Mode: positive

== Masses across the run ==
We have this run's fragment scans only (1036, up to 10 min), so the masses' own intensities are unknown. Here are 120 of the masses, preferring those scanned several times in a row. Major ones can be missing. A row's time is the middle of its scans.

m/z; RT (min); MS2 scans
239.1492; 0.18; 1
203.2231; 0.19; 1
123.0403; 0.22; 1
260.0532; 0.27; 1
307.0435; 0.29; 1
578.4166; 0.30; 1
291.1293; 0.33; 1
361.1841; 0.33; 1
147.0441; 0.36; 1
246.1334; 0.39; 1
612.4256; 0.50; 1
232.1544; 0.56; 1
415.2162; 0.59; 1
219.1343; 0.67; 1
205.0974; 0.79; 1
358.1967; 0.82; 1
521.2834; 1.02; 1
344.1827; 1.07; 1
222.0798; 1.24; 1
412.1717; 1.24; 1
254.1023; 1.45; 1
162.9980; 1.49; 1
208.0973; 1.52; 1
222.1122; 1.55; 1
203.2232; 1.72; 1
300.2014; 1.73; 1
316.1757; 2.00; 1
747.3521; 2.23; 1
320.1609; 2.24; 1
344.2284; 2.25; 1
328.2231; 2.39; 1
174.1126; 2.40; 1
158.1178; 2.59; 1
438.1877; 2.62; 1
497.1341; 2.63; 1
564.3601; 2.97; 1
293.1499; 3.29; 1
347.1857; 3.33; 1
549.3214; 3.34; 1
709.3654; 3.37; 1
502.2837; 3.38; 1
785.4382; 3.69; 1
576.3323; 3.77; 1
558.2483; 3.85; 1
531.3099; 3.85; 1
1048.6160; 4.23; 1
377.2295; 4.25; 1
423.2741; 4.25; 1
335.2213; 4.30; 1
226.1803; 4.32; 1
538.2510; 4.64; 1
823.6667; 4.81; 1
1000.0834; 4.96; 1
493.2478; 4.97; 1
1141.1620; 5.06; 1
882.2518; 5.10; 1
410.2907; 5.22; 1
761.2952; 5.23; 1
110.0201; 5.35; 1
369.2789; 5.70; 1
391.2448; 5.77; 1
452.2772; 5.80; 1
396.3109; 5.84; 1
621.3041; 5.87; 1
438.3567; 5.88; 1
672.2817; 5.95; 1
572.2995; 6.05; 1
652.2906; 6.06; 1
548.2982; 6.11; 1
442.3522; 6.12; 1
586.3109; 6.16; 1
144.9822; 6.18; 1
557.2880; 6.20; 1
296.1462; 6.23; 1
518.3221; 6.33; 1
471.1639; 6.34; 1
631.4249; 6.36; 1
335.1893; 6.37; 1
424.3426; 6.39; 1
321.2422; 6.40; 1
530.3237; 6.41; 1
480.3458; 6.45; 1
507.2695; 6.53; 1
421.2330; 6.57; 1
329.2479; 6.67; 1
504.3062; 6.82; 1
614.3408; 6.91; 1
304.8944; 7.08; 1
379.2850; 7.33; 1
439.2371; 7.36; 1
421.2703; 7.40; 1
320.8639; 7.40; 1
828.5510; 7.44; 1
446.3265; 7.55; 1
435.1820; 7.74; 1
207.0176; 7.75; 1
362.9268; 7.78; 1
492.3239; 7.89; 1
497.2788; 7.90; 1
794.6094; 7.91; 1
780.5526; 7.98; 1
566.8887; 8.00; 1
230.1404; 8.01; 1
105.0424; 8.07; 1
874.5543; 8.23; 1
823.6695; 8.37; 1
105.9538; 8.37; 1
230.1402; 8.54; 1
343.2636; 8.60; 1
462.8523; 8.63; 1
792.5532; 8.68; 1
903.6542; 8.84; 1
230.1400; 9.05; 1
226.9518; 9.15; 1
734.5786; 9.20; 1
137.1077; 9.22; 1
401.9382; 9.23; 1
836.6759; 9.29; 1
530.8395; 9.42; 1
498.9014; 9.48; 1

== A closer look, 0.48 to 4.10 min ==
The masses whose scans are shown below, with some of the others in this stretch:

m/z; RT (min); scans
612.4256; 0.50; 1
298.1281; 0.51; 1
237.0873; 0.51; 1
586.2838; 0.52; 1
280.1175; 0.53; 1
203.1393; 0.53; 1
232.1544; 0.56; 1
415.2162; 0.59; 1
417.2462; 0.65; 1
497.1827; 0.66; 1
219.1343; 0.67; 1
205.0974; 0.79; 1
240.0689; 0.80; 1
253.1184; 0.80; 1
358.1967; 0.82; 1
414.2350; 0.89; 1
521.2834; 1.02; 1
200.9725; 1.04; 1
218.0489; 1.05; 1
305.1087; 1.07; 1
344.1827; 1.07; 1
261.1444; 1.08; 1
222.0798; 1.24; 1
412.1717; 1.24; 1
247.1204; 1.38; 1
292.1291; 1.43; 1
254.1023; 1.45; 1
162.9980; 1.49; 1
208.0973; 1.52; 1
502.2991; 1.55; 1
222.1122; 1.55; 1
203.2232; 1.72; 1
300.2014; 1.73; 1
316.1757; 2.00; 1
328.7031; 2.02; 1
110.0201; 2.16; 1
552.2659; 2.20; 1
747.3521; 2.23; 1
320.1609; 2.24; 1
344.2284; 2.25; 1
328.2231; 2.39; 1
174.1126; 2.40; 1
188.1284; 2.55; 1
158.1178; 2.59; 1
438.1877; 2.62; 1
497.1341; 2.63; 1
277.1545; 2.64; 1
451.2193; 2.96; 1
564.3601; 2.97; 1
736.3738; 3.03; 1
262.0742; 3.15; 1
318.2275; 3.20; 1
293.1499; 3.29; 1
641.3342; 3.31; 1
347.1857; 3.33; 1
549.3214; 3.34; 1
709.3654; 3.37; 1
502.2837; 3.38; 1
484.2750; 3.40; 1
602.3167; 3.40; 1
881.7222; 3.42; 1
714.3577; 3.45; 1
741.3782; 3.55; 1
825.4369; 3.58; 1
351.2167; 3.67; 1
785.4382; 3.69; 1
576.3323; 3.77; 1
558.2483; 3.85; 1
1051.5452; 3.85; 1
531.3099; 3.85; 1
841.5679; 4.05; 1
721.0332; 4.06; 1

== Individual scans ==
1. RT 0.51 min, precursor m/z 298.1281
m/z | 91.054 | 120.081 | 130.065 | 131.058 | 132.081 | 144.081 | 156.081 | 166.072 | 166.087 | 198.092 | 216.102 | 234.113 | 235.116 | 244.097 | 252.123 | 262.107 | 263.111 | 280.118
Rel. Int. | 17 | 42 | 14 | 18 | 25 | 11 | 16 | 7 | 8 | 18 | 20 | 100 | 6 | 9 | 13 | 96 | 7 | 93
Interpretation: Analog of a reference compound (O=CC(NC(Cc1ccccc1)C(=O)O)C(O)C(O)C(O)CO); mass difference -30.0106, -CH2O. That gives C14H19NO6 ([M+H]+). The scaffold is a hypothesis.
Annotated peaks: 91.054 = C7H7+; 120.081 = C8H10N+; 130.065 = C9H8N+; 132.081 = C9H10N+; 144.081 = C10H10N+; 156.081 = C11H10N+; 166.087 = C9H12NO2+; 198.092 = C13H12NO+; 216.102 = C13H14NO2+; 234.113 = C13H16NO3+; 244.097 = C14H14NO3+; 252.123 = C13H18NO4+; 262.107 = C14H16NO4+; 280.118 = C14H18NO5+

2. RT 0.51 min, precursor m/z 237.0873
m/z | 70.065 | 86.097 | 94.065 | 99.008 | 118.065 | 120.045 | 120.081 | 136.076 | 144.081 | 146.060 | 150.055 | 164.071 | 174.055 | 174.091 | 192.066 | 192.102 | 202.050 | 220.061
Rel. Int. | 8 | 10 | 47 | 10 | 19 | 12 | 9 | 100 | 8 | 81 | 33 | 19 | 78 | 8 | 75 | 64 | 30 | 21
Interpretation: Level 2: Formylkynurenine | C11H12N2O4 | [M+H]+ | NC(CC(=O)c1ccccc1NC=O)C(=O)O.
Annotated peaks: 70.065 = C4H8N+; 94.065 = C6H8N+; 99.008 = C4H3O3+; 118.065 = C8H8N+; 120.045 = C7H6NO+ from *c1ccccc1NC=O; 136.076 = C8H10NO+; 146.060 = C9H8NO+; 150.055 = C8H8NO2+ from *C(=O)c1ccccc1NC=O; 164.071 = C9H10NO2+ from *CC(=O)c1ccccc1NC=O; 174.055 = C10H8NO2+; 192.066 = C10H10NO3+; 202.050 = C11H8NO3+; 220.061 = C11H10NO4+

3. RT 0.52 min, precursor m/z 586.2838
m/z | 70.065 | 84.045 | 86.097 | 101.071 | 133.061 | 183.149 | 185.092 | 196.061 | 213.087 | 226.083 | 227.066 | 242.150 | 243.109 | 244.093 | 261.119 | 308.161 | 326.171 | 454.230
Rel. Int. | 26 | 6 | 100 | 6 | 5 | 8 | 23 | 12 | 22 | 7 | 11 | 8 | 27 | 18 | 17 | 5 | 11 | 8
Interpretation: C24H40N7O10+; most likely C24H39N7O10 as [M+H]+. No structure assigned. Class: Polypeptides.
Structure candidates for C24H39N7O10 [M+H]+, most likely first: 17% CCC(C)C(NC(=O)C1CCCN1C(=O)C(N)CC(=O)O)C(=O)NC(CCC(N)=O)C(=O)NC(CC(N)=O)C(=O)O (in silico); 83% none of these
Annotated peaks: 70.065 = C4H8N+; 84.045 = C4H6NO+; 86.097 = C5H12N+; 101.071 = C4H9N2O+; 133.061 = C4H9N2O3+; 183.149 = C10H19N2O+; 185.092 = C8H13N2O3+; 196.061 = C9H10NO4+; 213.087 = C9H13N2O4+; 226.083 = C9H12N3O4+; 227.066 = C9H11N2O5+; 242.150 = C11H20N3O3+; 244.093 = C9H14N3O5+; 261.119 = C9H17N4O5+; 308.161 = C15H22N3O4+; 326.171 = C15H24N3O5+; 454.230 = C20H32N5O7+

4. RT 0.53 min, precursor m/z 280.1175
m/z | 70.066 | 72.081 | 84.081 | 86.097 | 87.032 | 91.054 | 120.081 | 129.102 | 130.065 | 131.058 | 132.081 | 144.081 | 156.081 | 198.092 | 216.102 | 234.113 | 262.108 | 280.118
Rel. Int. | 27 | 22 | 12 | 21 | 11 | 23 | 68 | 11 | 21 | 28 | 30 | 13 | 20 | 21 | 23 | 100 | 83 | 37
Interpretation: Comes out with scan 1, and together they fit one molecule, C14H19NO6, as [M+H]+ there and [M+H-H2O]+ here. That would make the ion C14H18NO5+.
Annotated peaks: 70.066 = C4H8N+; 72.081 = C4H10N+; 84.081 = C5H10N+; 86.097 = C5H12N+; 91.054 = C7H7+; 120.081 = C8H10N+; 130.065 = C9H8N+; 132.081 = C9H10N+; 144.081 = C10H10N+; 156.081 = C11H10N+; 198.092 = C13H12NO+; 216.102 = C13H14NO2+; 234.113 = C13H16NO3+; 262.108 = C14H16NO4+; 280.118 = precursor

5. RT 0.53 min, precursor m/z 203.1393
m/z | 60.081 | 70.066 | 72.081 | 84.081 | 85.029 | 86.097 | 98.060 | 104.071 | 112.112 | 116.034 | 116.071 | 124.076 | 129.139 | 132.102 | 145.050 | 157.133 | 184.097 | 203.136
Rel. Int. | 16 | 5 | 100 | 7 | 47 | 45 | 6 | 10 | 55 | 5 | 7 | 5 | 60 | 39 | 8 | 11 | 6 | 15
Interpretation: Composition C9H19N2O3+; not identified further. Class: Carboxylic acids and derivatives.
Structure candidates for C9H18N2O3 [M+H]+, most likely first: 21% Ala-Leu, CC(C)CC(NC(=O)C(C)N)C(=O)O; 4% Ala-Ile, CCC(C)C(NC(=O)C(C)N)C(=O)O; 75% none of these
Annotated peaks: 60.081 = C3H10N+; 70.066 = C4H8N+; 72.081 = C4H10N+; 84.081 = C5H10N+; 85.029 = C4H5O2+; 86.097 = C5H12N+; 98.060 = C5H8NO+; 104.071 = C4H10NO2+; 112.112 = C7H14N+; 116.034 = C4H6NO3+; 116.071 = C5H10NO2+; 124.076 = C7H10NO+; 129.139 = C7H17N2+; 132.102 = C6H14NO2+; 157.133 = C8H17N2O+

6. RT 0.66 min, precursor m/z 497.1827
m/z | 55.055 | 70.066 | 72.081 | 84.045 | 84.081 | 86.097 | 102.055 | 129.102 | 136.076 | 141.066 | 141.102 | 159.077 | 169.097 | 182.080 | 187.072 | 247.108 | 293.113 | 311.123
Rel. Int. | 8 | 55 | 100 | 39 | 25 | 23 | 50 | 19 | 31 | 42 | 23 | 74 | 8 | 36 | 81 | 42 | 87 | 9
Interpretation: Fragments with one fitting formula: 159.077 C6H11N2O3+, 141.102 C7H13N2O+, 141.066 C6H9N2O2+, 136.076 C8H10NO+, 129.102 C6H13N2O+, 102.055 C4H8NO2+, 86.097 C5H12N+, 84.081 C5H10N+, 84.045 C4H6NO+, 72.081 C4H10N+, 70.066 C4H8N+, 55.055 C4H7+. Possible markers: 136.076 (tyrosine immonium), 86.097 (leucine or isoleucine immonium), 84.081 (lysine or pipecolate immonium).

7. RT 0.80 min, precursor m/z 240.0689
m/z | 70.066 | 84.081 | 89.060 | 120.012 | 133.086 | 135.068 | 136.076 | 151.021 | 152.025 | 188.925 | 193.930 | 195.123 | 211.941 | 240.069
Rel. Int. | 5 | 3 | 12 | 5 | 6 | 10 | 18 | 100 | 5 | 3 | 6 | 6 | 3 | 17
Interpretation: C11H14NO3S+; most likely C11H13NO3S as [M+H]+. No structure assigned.
Structure candidates for C11H13NO3S [M+H]+, most likely first: 17% O=C(O)C1CSC(Cc2ccc(O)cc2)N1 (in silico); 83% none of these
Annotated peaks: 70.066 = C4H8N+; 120.012 = C3H6NO2S+; 135.068 = C8H9NO+•; 136.076 = C8H10NO+; 151.021 = C8H7OS+; 240.069 = precursor

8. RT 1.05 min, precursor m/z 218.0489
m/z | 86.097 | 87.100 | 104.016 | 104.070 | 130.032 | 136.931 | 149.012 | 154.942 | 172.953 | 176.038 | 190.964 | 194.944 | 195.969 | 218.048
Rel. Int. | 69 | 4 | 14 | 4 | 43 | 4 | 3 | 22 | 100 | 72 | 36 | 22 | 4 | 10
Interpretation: Losses from the precursor: C2H2O to 176.038.

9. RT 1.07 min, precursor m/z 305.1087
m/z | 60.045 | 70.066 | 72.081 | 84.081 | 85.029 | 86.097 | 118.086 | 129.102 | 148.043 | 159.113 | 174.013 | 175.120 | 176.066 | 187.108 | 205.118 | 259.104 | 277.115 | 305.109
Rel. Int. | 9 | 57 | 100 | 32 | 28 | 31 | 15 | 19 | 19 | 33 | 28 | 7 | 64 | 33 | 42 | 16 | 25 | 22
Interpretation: Losses from the precursor: CO to 277.115, CH2O2 to 259.104, C5H7NO3 to 176.066. Fragments with one fitting formula: 118.086 C5H12NO2+, 86.097 C5H12N+, 85.029 C4H5O2+, 84.081 C5H10N+, 72.081 C4H10N+, 70.066 C4H8N+, 60.045 C2H6NO+. Possible markers: 86.097 (leucine or isoleucine immonium), 84.081 (lysine or pipecolate immonium), 70.066 (proline immonium).

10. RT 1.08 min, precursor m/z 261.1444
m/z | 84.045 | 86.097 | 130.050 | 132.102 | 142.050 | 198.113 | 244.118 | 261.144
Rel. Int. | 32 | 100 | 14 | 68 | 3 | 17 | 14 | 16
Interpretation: Putatively gamma-Glutamylleucine (C11H20N2O5, [M+H]+): CC(C)CC(N=C(O)CCC(N)C(=O)O)C(=O)O No standard was run, so an isomer is possible.
Annotated peaks: 84.045 = C4H6NO+; 86.097 = C5H12N+; 130.050 = C5H8NO3+; 132.102 = C6H14NO2+; 142.050 = C6H8NO3+; 198.113 = C10H16NO3+; 244.118 = C11H18NO5+; 261.144 = precursor

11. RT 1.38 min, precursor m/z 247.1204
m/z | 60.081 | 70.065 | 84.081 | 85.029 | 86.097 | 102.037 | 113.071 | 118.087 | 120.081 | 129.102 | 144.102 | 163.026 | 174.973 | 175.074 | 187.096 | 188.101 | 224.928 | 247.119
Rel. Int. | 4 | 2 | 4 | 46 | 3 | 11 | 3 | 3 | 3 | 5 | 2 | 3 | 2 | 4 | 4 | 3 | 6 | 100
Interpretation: Fragments with one fitting formula: 144.102 C7H14NO2+, 129.102 C6H13N2O+, 120.081 C8H10N+, 118.087 C5H12NO2+, 113.071 C5H9N2O+, 86.097 C5H12N+, 85.029 C4H5O2+, 84.081 C5H10N+, 70.065 C4H8N+, 60.081 C3H10N+. Possible markers: 85.029 (the acylcarnitine marker).

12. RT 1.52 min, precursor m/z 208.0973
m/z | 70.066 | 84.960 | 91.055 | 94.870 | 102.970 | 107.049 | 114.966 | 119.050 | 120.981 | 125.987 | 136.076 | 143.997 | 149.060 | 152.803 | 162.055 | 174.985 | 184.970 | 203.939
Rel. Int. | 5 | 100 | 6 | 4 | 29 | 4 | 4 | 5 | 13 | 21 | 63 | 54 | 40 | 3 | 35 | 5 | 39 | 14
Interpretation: Best ion formula, uncertain: C11H14NO3+. A better scan would help confirm this. Much of the strong signal is not assigned to this ion.

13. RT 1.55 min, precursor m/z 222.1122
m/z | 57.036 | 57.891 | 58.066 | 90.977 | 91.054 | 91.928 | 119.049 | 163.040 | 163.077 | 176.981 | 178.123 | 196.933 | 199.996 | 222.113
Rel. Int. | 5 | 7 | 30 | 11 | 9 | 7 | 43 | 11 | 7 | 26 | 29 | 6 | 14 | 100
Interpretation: Best ion formula, uncertain: C12H16NO3+.
Annotated peaks: 58.066 = C3H8N+; 91.054 = C7H7+; 119.049 = C8H7O+; 163.040 = C9H7O3+; 163.077 = C10H11O2+; 178.123 = C11H16NO+; 222.113 = precursor

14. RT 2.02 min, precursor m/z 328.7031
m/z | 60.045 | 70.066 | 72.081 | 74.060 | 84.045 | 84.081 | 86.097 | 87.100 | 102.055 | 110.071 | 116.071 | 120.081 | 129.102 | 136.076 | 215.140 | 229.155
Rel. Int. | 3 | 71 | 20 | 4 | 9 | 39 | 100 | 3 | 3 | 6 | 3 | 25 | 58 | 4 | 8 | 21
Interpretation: Fragments with one fitting formula: 120.081 C8H10N+, 110.071 C5H8N3+, 86.097 C5H12N+, 84.081 C5H10N+, 84.045 C4H6NO+, 72.081 C4H10N+, 70.066 C4H8N+. Possible markers: 120.081 (phenylalanine immonium), 86.097 (leucine or isoleucine immonium), 84.081 (lysine or pipecolate immonium).

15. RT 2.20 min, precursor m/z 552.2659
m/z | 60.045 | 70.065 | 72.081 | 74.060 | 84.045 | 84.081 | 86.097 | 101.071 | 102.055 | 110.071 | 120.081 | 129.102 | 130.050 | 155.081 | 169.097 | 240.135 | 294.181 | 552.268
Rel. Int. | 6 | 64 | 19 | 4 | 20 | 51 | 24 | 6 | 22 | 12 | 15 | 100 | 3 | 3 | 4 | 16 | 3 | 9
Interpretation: Best ion formula, uncertain: C23H39N5NaO9+. Another ion of the same compound would help confirm this.
Annotated peaks: 60.045 = C2H6NO+; 70.065 = C4H8N+; 72.081 = C4H10N+; 84.045 = C4H6NO+; 84.081 = C5H10N+; 86.097 = C5H12N+; 101.071 = C4H9N2O+; 102.055 = C4H8NO2+; 110.071 = C5H8N3+; 120.081 = C8H10N+; 129.102 = C6H13N2O+; 240.135 = C11H18N3O3+; 552.268 = precursor

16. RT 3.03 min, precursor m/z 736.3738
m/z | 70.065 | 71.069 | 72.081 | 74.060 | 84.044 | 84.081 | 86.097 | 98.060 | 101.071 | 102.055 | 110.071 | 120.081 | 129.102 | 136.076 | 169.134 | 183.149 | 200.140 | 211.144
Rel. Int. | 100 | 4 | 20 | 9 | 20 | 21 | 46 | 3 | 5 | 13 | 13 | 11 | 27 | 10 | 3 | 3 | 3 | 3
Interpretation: Fragments with one fitting formula: 136.076 C8H10NO+, 129.102 C6H13N2O+, 120.081 C8H10N+, 110.071 C5H8N3+, 102.055 C4H8NO2+, 86.097 C5H12N+, 84.081 C5H10N+, 84.044 C4H6NO+, 74.060 C3H8NO+, 72.081 C4H10N+, 70.065 C4H8N+. Possible markers: 86.097 (leucine or isoleucine immonium), 84.081 (lysine or pipecolate immonium), 84.044 (glutamate or glutamine fragment).

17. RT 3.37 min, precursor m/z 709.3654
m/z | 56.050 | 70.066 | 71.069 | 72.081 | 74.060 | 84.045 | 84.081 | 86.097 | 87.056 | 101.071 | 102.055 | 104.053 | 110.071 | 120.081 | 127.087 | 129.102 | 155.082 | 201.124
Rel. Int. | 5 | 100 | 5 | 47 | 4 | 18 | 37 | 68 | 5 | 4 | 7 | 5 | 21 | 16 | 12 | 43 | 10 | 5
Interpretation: Fragments with one fitting formula: 155.082 C7H11N2O2+, 129.102 C6H13N2O+, 127.087 C6H11N2O+, 120.081 C8H10N+, 110.071 C5H8N3+, 102.055 C4H8NO2+, 86.097 C5H12N+, 84.081 C5H10N+, 84.045 C4H6NO+, 72.081 C4H10N+, 70.066 C4H8N+. Possible markers: 120.081 (phenylalanine immonium), 110.071 (histidine immonium), 86.097 (leucine or isoleucine immonium).

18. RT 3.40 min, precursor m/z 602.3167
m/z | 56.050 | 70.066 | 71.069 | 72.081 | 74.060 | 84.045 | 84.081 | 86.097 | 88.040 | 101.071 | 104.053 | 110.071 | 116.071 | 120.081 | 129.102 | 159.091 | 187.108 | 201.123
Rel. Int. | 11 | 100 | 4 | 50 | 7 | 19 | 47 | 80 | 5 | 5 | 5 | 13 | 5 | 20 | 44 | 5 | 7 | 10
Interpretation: Fragments with one fitting formula: 129.102 C6H13N2O+, 120.081 C8H10N+, 110.071 C5H8N3+, 88.040 C3H6NO2+, 86.097 C5H12N+, 84.081 C5H10N+, 84.045 C4H6NO+, 74.060 C3H8NO+, 72.081 C4H10N+, 70.066 C4H8N+, 56.050 C3H6N+. Possible markers: 120.081 (phenylalanine immonium), 86.097 (leucine or isoleucine immonium), 84.081 (lysine or pipecolate immonium).

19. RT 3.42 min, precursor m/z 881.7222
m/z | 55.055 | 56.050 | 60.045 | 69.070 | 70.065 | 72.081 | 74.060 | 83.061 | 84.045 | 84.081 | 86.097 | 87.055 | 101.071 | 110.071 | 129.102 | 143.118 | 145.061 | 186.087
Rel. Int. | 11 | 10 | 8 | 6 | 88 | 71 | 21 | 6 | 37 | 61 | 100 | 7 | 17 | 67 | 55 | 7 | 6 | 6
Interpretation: Fragments with one fitting formula: 145.061 C5H9N2O3+, 143.118 C7H15N2O+, 129.102 C6H13N2O+, 110.071 C5H8N3+, 101.071 C4H9N2O+, 87.055 C3H7N2O+, 86.097 C5H12N+, 84.081 C5H10N+, 84.045 C4H6NO+, 83.061 C4H7N2+, 74.060 C3H8NO+, 72.081 C4H10N+, 70.065 C4H8N+, 69.070 C5H9+, 60.045 C2H6NO+, 56.050 C3H6N+, 55.055 C4H7+. Possible markers: 110.071 (histidine immonium), 86.097 (leucine or isoleucine immonium), 84.081 (lysine or pipecolate immonium).

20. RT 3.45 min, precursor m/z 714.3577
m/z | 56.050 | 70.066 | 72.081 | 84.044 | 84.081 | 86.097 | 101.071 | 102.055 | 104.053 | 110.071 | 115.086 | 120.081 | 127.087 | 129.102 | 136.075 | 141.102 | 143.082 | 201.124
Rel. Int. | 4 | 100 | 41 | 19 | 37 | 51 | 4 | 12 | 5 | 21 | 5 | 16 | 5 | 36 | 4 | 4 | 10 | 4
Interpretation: Fragments with one fitting formula: 143.082 C6H11N2O2+, 129.102 C6H13N2O+, 120.081 C8H10N+, 110.071 C5H8N3+, 102.055 C4H8NO2+, 86.097 C5H12N+, 84.081 C5H10N+, 84.044 C4H6NO+, 72.081 C4H10N+, 70.066 C4H8N+. Possible markers: 120.081 (phenylalanine immonium), 110.071 (histidine immonium), 86.097 (leucine or isoleucine immonium). Ranked ion formulas (unconfirmed): C35H53N3NaO11+, score 0.45.

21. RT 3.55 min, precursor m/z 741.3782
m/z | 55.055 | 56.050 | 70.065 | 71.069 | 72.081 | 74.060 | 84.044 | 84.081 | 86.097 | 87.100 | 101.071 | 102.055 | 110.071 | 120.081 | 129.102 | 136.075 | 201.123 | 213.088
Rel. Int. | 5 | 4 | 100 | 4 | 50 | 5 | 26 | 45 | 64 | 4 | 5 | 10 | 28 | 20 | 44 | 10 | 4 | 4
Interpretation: Fragments with one fitting formula: 129.102 C6H13N2O+, 120.081 C8H10N+, 110.071 C5H8N3+, 102.055 C4H8NO2+, 101.071 C4H9N2O+, 86.097 C5H12N+, 84.081 C5H10N+, 84.044 C4H6NO+, 74.060 C3H8NO+, 72.081 C4H10N+, 70.065 C4H8N+, 55.055 C4H7+. Possible markers: 120.081 (phenylalanine immonium), 110.071 (histidine immonium), 86.097 (leucine or isoleucine immonium).

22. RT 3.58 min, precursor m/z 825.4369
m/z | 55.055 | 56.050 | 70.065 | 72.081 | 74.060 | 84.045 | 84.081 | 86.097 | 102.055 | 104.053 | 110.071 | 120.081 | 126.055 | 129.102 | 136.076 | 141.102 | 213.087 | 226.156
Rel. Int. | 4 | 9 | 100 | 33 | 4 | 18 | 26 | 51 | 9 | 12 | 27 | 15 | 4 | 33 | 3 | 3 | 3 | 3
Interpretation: Fragments with one fitting formula: 129.102 C6H13N2O+, 120.081 C8H10N+, 110.071 C5H8N3+, 102.055 C4H8NO2+, 86.097 C5H12N+, 84.081 C5H10N+, 84.045 C4H6NO+, 72.081 C4H10N+, 70.065 C4H8N+, 56.050 C3H6N+. Possible markers: 120.081 (phenylalanine immonium), 110.071 (histidine immonium), 86.097 (leucine or isoleucine immonium).

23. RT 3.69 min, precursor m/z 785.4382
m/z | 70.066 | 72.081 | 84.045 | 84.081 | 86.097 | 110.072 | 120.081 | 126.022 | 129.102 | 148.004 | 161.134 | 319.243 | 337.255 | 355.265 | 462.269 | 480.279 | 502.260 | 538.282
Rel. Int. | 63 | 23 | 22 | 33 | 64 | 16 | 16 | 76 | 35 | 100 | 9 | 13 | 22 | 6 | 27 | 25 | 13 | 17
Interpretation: Fragments with one fitting formula: 129.102 C6H13N2O+, 120.081 C8H10N+, 110.072 C5H8N3+, 86.097 C5H12N+, 84.081 C5H10N+, 84.045 C4H6NO+, 72.081 C4H10N+, 70.066 C4H8N+. Possible markers: 120.081 (phenylalanine immonium), 110.072 (histidine immonium), 86.097 (leucine or isoleucine immonium).

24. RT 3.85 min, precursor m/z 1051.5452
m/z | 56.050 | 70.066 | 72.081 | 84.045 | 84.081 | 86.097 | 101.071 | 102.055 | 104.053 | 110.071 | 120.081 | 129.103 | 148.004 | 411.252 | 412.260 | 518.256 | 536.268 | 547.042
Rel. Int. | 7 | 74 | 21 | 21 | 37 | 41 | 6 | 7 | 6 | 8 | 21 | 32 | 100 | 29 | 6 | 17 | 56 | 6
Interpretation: Fragments with one fitting formula: 129.103 C6H13N2O+, 120.081 C8H10N+, 110.071 C5H8N3+, 102.055 C4H8NO2+, 101.071 C4H9N2O+, 86.097 C5H12N+, 84.081 C5H10N+, 84.045 C4H6NO+, 72.081 C4H10N+, 70.066 C4H8N+, 56.050 C3H6N+. Possible markers: 120.081 (phenylalanine immonium), 86.097 (leucine or isoleucine immonium), 84.081 (lysine or pipecolate immonium).

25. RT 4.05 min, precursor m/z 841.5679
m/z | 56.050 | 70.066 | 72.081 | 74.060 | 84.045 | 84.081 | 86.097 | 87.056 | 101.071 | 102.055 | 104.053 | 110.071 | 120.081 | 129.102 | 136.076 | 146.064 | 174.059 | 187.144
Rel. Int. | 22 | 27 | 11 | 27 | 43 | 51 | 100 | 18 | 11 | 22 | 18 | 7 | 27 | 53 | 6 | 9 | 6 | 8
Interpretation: Fragments with one fitting formula: 136.076 C8H10NO+, 129.102 C6H13N2O+, 120.081 C8H10N+, 110.071 C5H8N3+, 102.055 C4H8NO2+, 101.071 C4H9N2O+, 87.056 C3H7N2O+, 86.097 C5H12N+, 84.081 C5H10N+, 84.045 C4H6NO+, 74.060 C3H8NO+, 72.081 C4H10N+, 70.066 C4H8N+, 56.050 C3H6N+. Possible markers: 120.081 (phenylalanine immonium), 86.097 (leucine or isoleucine immonium), 84.081 (lysine or pipecolate immonium).

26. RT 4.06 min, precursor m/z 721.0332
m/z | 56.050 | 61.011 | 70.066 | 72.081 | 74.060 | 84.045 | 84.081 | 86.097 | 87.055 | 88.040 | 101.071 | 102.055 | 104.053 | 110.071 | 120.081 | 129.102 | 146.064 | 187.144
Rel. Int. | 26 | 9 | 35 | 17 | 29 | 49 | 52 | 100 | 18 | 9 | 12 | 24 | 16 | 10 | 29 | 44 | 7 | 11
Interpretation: Fragments with one fitting formula: 129.102 C6H13N2O+, 120.081 C8H10N+, 110.071 C5H8N3+, 102.055 C4H8NO2+, 101.071 C4H9N2O+, 88.040 C3H6NO2+, 87.055 C3H7N2O+, 86.097 C5H12N+, 84.081 C5H10N+, 84.045 C4H6NO+, 74.060 C3H8NO+, 72.081 C4H10N+, 70.066 C4H8N+, 56.050 C3H6N+. Possible markers: 120.081 (phenylalanine immonium), 86.097 (leucine or isoleucine immonium), 84.081 (lysine or pipecolate immonium).

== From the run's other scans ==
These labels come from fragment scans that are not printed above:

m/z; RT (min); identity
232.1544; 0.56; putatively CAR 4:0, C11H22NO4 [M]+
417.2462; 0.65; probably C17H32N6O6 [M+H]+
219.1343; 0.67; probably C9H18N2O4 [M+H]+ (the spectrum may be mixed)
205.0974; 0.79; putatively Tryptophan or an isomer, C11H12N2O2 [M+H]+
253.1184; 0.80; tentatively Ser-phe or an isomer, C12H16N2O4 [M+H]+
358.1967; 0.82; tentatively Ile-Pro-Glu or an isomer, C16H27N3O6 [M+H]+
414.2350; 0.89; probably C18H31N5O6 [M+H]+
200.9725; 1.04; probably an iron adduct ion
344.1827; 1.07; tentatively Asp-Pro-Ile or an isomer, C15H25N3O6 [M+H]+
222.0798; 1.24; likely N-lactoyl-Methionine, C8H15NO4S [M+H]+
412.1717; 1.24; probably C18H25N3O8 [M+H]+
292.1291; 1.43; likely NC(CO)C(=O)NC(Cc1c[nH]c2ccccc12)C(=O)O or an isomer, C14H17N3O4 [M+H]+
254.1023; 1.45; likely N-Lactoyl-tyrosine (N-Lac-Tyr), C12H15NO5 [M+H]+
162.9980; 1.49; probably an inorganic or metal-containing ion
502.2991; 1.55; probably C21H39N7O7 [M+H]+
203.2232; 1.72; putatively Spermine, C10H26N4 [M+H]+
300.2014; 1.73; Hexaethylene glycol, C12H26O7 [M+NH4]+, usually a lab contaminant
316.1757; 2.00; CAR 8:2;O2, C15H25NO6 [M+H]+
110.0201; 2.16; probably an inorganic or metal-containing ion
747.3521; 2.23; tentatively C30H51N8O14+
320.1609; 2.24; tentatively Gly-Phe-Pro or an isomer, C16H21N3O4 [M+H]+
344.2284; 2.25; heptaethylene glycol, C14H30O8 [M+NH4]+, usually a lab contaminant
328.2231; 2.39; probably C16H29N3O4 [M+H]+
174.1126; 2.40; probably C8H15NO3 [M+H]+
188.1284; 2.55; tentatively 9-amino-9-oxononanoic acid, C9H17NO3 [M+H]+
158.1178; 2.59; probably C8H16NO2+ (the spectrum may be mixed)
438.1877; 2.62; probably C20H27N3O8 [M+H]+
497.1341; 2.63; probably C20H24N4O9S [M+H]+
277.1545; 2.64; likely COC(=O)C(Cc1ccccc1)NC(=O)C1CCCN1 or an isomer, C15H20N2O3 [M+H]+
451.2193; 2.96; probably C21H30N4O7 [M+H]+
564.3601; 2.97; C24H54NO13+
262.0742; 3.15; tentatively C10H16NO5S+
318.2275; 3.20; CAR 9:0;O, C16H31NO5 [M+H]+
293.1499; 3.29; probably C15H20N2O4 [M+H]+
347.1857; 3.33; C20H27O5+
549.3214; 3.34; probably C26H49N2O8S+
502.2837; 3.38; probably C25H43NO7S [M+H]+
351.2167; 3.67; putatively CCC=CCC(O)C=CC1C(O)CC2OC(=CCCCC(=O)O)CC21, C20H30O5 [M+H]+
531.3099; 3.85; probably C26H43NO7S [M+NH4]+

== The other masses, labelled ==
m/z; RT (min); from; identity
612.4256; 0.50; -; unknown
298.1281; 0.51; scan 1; probably C14H19NO6 [M+H]+
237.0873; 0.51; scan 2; putatively Formylkynurenine, C11H12N2O4 [M+H]+
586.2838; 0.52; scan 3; probably C24H39N7O10 [M+H]+
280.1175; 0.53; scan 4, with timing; probably [M+H-H2O]+ of the molecule that gives 298.1281 (C14H19NO6)
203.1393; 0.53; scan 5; C9H19N2O3+
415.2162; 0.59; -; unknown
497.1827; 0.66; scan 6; unknown
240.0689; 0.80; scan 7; probably C11H13NO3S [M+H]+
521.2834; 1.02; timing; probably [2M+H]+ of the molecule that gives 261.1444 (putatively gamma-Glutamylleucine or an isomer)
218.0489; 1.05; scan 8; unknown
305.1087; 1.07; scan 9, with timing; probably [M+2Na-H]+ of the molecule that gives 261.1444 (putatively gamma-Glutamylleucine or an isomer)
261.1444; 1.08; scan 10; putatively gamma-Glutamylleucine or an isomer, C11H20N2O5 [M+H]+
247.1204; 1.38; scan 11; unknown
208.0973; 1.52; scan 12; tentatively C11H14NO3+ (the spectrum may be mixed)
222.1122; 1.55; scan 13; tentatively C12H16NO3+
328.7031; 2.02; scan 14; unknown
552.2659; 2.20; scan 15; tentatively C23H39N5NaO9+
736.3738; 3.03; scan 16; unknown
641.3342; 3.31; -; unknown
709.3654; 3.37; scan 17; unknown
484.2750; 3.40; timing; probably [M+H-H2O]+ of the molecule that gives 502.2837 (C25H43NO7S)
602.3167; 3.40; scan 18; unknown
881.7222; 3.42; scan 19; unknown
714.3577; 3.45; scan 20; unknown
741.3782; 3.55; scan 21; unknown
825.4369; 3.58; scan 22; unknown
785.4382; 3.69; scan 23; unknown
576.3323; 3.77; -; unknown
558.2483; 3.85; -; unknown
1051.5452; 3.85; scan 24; unknown
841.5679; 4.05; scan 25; unknown
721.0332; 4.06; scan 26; unknown

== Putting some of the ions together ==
- At 0.51 min, 2 masses probably come from one molecule, C14H19NO6: 298.1281 [M+H]+ and 280.1175 [M+H-H2O]+.
- At 1.08 min, 3 masses probably come from one molecule, putatively gamma-Glutamylleucine or an isomer (C11H20N2O5): 261.1444 [M+H]+, 305.1087 [M+2Na-H]+ and 521.2834 [2M+H]+.
- At 3.38 min, 2 masses probably come from one molecule, C25H43NO7S: 502.2837 [M+H]+ and 484.2750 [M+H-H2O]+.